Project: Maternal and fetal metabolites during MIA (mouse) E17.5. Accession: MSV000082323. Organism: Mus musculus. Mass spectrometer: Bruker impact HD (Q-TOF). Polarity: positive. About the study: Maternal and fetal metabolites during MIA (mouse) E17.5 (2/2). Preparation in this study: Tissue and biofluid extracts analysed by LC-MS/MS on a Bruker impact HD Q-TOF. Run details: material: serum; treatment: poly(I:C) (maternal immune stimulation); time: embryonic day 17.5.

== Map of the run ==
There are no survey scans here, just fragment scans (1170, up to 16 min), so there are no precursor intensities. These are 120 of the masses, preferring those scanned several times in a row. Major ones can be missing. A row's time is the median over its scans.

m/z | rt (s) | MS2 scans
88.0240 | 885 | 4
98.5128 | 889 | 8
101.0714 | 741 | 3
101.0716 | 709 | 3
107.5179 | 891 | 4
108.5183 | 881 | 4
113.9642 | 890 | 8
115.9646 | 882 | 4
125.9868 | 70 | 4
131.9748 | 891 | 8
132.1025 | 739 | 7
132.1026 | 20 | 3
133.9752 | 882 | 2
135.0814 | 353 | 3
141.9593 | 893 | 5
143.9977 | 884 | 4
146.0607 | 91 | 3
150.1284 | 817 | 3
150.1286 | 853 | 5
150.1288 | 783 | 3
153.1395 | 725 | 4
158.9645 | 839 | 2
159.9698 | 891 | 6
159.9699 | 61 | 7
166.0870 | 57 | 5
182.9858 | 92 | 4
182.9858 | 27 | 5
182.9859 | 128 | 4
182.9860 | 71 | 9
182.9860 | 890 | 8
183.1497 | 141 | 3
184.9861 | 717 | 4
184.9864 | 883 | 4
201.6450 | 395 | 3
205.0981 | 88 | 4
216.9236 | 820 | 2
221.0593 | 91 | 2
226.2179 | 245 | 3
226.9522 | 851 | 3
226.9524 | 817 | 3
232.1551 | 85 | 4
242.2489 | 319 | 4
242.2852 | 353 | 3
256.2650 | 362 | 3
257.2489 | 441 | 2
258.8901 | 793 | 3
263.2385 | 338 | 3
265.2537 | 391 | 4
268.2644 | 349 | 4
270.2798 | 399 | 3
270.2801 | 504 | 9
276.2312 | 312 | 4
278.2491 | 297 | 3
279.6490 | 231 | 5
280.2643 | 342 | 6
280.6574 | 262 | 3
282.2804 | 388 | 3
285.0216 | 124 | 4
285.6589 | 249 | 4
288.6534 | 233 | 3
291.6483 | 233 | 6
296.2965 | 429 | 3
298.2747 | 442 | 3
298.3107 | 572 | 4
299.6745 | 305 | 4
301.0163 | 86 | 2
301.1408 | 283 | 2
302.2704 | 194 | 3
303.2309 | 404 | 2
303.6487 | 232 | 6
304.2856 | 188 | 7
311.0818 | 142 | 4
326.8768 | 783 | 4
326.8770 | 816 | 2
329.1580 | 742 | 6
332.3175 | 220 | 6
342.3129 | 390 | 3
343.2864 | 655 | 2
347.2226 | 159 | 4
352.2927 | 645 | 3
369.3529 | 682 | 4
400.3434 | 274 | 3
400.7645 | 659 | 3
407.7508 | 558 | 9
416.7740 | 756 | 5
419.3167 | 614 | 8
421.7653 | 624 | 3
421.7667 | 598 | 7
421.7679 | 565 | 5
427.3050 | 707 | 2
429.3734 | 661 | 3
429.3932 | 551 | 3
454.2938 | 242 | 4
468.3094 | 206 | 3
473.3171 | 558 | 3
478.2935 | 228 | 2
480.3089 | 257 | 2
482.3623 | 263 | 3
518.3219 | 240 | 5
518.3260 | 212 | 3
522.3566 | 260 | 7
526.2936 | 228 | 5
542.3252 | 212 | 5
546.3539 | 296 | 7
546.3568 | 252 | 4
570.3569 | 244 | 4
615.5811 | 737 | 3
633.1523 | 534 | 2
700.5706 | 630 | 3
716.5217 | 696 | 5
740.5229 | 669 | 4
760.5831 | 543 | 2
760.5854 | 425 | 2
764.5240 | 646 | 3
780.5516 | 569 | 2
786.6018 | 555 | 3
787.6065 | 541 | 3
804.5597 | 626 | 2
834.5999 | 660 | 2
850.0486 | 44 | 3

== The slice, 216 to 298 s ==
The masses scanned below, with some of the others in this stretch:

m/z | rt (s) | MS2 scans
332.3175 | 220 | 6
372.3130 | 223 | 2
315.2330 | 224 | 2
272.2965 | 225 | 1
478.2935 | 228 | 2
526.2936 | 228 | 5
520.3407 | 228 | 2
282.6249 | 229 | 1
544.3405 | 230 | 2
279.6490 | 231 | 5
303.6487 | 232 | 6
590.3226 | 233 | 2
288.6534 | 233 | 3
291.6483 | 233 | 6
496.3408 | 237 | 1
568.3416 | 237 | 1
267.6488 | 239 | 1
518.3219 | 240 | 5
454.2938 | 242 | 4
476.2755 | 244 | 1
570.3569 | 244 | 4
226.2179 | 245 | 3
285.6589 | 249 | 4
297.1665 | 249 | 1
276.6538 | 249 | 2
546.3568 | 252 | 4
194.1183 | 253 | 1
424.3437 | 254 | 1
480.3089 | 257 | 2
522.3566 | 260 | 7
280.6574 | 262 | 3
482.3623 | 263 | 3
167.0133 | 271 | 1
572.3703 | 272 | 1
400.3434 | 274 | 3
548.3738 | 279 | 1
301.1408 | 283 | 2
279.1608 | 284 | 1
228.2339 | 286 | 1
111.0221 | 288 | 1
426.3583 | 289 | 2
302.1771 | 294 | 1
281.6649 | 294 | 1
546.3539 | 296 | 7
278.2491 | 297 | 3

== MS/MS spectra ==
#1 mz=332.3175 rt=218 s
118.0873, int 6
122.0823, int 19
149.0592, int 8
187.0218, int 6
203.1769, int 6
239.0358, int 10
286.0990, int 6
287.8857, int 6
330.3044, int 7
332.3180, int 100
Best ion formula, uncertain: C19H42NO3+. This scan alone may not settle the call.

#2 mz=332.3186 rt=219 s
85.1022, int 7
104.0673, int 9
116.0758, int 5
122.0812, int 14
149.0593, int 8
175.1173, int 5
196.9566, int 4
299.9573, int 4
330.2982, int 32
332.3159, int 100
Best ion formula, uncertain: C19H42NO3+. This scan alone may not settle the call.

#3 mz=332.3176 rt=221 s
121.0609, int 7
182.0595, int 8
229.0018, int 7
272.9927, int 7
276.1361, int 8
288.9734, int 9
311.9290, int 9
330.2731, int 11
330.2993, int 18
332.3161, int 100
Best ion formula, uncertain: C19H42NO3+. This scan alone may not settle the call.

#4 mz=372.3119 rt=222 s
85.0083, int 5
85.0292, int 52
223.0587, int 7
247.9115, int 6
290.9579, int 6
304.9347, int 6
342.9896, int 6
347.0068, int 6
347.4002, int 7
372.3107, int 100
Ion formula C21H42NO4+; adduct and structure open.

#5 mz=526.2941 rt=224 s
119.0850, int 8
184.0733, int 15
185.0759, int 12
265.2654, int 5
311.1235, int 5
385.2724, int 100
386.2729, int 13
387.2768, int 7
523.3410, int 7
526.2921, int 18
Ion formula C27H45NO7P+; adduct and structure open.

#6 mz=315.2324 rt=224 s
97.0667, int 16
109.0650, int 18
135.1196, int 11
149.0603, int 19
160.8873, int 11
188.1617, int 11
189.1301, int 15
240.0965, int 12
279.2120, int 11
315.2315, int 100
Ion formula C21H31O2+; adduct and structure open.

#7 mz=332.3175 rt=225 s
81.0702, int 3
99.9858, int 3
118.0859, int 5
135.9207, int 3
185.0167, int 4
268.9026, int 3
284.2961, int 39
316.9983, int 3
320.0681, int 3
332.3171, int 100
Best ion formula, uncertain: C19H42NO3+. This scan alone may not settle the call.
Peak formulas, by exact mass:
81.0702: C6H9+
118.0859: C5H12NO2+
284.2961: C18H38NO+
332.3171: C19H42NO3+ precursor

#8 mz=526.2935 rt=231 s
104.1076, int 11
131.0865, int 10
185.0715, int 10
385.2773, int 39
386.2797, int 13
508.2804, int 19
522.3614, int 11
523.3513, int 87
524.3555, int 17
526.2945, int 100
Ion formula C27H45NO7P+; adduct and structure open. This scan alone may not settle the call.

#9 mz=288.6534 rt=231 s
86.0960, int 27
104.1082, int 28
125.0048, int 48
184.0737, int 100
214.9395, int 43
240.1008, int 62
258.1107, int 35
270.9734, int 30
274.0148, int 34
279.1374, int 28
No confident formula. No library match.

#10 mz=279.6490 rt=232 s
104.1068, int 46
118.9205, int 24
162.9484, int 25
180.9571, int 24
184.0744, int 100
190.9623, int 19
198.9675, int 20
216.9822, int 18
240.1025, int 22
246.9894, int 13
No confident formula. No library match.

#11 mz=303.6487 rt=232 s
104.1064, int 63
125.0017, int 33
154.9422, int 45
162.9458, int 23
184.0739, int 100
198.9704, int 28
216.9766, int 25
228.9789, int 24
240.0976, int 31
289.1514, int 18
No confident formula. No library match.

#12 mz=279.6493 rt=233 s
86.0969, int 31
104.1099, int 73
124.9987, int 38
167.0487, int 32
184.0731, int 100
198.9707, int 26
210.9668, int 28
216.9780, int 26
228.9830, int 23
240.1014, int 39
No confident formula. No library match.

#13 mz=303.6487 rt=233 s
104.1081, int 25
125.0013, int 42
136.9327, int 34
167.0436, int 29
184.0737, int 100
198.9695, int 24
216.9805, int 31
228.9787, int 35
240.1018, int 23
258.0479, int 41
No confident formula. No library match.

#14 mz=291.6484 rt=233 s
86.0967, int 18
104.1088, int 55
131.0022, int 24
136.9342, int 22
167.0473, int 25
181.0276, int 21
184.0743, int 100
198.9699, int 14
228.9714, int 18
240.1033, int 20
No confident formula. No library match.

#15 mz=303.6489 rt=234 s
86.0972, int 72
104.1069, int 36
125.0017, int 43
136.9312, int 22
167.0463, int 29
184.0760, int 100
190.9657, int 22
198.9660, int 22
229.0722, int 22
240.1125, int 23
No confident formula. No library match.

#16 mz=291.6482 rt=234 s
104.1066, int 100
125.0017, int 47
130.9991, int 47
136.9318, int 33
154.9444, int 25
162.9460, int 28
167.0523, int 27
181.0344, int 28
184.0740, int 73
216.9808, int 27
No confident formula. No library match.

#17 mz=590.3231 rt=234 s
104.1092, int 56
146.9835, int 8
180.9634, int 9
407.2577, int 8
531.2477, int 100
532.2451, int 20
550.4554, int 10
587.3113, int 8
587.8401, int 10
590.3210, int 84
Likely the lipid LPC 22:6 (C30H50NO7P, [M+Na]+).
Peak formulas, by exact mass:
146.9835: C4H4O4P+
531.2477: C27H41NaO7P+
532.2451: C26H40NNaO7P+
590.3210: C30H50NNaO7P+ precursor

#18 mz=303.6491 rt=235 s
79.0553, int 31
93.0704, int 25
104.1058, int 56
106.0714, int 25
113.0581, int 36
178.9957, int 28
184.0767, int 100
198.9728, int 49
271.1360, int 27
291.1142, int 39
No confident formula. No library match.

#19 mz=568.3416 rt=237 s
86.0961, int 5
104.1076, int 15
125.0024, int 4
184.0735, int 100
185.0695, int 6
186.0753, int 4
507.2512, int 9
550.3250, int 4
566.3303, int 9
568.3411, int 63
Appears at about the same time as scan 17, and the two masses fit one molecule, C30H50NO7P, as [M+Na]+ there and [M+H]+ here. Likely the lipid LPC 22:6 (C30H50NO7P, [M+H]+).
Peak formulas, by exact mass:
86.0961: C5H12N+
104.1076: C5H14NO+
184.0735: C5H15NO4P+
550.3250: C30H49NO6P+
568.3411: C30H51NO7P+ precursor

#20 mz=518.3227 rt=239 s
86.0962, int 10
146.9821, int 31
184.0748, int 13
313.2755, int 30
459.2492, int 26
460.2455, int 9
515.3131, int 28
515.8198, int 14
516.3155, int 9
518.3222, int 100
Likely the lipid LPC 16:0 (C24H50NO7P, [M+Na]+).
Peak formulas, by exact mass:
86.0962: C5H12N+
146.9821: C2H5NaO4P+
313.2755: C19H37O3+
459.2492: C21H41NaO7P+
460.2455: C20H40NNaO7P+

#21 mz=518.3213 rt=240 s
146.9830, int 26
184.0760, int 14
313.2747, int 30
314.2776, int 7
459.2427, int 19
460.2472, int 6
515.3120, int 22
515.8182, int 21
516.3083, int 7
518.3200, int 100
Likely the lipid LPC 16:0 (C24H50NO7P, [M+Na]+).

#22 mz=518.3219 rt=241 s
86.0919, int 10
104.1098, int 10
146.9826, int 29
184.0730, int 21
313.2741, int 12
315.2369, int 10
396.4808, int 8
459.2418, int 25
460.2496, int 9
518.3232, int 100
Likely the lipid LPC 16:0 (C24H50NO7P, [M+Na]+).

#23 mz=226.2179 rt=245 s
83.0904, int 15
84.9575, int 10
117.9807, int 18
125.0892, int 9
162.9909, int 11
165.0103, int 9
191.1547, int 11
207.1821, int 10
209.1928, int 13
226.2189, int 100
No confident formula. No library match.

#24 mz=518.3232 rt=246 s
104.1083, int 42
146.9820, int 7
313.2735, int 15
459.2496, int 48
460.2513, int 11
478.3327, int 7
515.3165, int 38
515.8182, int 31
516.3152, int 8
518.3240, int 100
Likely the lipid LPC 16:0 (C24H50NO7P, [M+Na]+).
Peak formulas, by exact mass:
104.1083: C5H14NO+
146.9820: C2H5NaO4P+
313.2735: C19H37O3+
459.2496: C21H41NaO7P+
478.3327: C24H49NO6P+
518.3240: C24H50NNaO7P+ precursor

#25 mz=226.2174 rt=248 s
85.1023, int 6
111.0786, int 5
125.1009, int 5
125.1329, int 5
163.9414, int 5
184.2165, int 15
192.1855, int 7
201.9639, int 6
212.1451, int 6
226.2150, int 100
Best ion formula, uncertain: C14H28NO+. This scan alone may not settle the call.

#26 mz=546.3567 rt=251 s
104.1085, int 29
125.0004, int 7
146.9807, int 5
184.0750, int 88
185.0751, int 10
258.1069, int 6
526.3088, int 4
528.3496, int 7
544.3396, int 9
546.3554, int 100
A weak lead: LPC 20:3, C28H52NO7P, [M+H]+. This scan alone may not settle the call.
Peak formulas, by exact mass:
125.0004: C2H6O4P+
184.0750: C12H10NO+
546.3554: C28H53NO7P+ precursor

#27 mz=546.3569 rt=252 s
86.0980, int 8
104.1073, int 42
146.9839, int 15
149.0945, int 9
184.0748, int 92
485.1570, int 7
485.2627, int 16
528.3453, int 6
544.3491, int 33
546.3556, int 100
A weak lead: LPC 20:3, C28H52NO7P, [M+H]+. This scan alone may not settle the call.
Peak formulas, by exact mass:
104.1073: C5H14NO+
146.9839: C4H4O4P+
528.3453: C28H51NO6P+
546.3556: C28H53NO7P+ precursor

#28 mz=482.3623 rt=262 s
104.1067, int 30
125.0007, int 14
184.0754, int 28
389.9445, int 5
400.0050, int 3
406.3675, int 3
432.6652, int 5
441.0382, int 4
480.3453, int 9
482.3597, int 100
Formula candidates: C24H53NO6P+ 0.21. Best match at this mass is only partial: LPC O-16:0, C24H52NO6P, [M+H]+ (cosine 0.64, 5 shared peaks).

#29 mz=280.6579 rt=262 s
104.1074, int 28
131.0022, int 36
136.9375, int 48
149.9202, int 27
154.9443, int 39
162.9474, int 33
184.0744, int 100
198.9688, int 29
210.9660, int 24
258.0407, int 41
No confident formula. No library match.

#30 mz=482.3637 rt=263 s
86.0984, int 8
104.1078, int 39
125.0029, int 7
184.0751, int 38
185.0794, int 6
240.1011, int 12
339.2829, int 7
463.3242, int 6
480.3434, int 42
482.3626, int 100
Formula candidates: C24H53NO6P+ 0.11. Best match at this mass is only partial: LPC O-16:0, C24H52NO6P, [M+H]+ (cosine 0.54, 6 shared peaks).

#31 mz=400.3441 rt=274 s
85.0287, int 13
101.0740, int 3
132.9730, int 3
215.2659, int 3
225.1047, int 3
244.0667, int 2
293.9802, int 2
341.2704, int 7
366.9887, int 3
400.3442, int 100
Best ion formula, uncertain: C23H46NO4+.

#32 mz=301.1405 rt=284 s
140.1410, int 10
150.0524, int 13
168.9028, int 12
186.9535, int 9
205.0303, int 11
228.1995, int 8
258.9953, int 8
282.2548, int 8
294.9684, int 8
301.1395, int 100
Ion formula C16H22NaO4+; adduct and structure open. This ion alone may not settle the call.

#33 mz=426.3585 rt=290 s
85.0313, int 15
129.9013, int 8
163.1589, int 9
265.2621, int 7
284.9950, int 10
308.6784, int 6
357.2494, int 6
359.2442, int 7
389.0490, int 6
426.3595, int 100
Best ion formula, uncertain: C25H48NO4+. This scan alone may not settle the call.

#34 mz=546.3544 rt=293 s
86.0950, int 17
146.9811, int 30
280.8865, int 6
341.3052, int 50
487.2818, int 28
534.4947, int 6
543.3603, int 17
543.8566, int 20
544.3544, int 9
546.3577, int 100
A weak lead: PC 20:1, C28H54NO8P, [M+H-H2O]+.

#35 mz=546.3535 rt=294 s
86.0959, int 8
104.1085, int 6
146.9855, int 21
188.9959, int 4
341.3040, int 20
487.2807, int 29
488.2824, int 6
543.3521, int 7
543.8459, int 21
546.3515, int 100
Best ion formula, uncertain: C26H54NNaO7P+.

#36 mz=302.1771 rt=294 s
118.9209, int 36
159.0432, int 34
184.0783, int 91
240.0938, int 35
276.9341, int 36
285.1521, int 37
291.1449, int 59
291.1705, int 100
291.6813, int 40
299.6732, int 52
Losses from the precursor: NH3 to 285.1521. No confident formula. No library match.

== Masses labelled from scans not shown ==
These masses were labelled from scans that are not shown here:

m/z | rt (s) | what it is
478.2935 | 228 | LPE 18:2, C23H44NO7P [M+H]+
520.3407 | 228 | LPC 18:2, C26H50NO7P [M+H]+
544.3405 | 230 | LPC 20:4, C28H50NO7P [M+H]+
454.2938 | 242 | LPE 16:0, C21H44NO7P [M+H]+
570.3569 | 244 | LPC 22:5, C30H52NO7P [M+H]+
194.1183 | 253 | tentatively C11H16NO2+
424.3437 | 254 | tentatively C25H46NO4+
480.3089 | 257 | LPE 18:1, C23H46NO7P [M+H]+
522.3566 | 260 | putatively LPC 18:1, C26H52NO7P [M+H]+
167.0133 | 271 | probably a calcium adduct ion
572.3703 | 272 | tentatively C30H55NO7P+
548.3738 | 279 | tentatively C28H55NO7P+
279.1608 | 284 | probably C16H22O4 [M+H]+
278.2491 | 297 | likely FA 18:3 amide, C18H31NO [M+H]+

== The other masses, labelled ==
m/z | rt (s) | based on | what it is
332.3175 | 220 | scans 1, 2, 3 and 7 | tentatively C19H42NO3+
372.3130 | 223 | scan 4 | probably C21H42NO4+
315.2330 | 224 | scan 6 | probably C21H31O2+
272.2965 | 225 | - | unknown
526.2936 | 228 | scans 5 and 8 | probably C27H45NO7P+
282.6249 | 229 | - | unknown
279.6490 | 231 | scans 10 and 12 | unknown
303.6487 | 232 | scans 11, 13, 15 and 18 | unknown
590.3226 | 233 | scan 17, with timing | probably [M+Na]+ of the molecule that gives 568.3416 (likely LPC 22:6)
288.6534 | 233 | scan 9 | unknown
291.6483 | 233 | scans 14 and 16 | unknown
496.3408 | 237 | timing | probably [M+H]+ of the molecule that gives 518.3219 (likely LPC 16:0)
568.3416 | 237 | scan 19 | likely LPC 22:6, C30H50NO7P [M+H]+
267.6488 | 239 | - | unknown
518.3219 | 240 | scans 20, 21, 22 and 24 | likely LPC 16:0, C24H50NO7P [M+Na]+
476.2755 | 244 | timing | probably [M+Na]+ of the molecule that gives 454.2938 (LPE 16:0)
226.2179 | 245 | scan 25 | tentatively C14H28NO+
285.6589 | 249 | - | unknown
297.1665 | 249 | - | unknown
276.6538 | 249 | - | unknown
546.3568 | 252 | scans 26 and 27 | tentatively LPC 20:3, C28H52NO7P [M+H]+
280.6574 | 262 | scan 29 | unknown
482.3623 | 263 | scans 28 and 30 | unknown
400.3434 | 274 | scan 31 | tentatively C23H46NO4+
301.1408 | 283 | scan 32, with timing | probably [M+Na]+ of the molecule that gives 279.1608 (C16H22O4)
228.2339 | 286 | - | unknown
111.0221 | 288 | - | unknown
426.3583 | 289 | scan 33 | tentatively C25H48NO4+
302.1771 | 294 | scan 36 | unknown
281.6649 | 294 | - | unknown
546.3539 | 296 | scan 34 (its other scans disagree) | tentatively PC 20:1, C28H54NO8P [M+H-H2O]+

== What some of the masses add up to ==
- At 237 s, 2 masses probably come from one molecule, likely LPC 22:6 (C30H50NO7P): 568.3416 [M+H]+ and 590.3226 [M+Na]+.
- At 240 s, 2 masses probably come from one molecule, likely LPC 16:0 (C24H50NO7P): 518.3219 [M+Na]+ and 496.3408 [M+H]+.
- At 242 s, 2 masses probably come from one molecule, LPE 16:0 (C21H44NO7P): 454.2938 [M+H]+ and 476.2755 [M+Na]+.
- At 284 s, 2 masses probably come from one molecule, C16H22O4: 279.1608 [M+H]+ and 301.1408 [M+Na]+.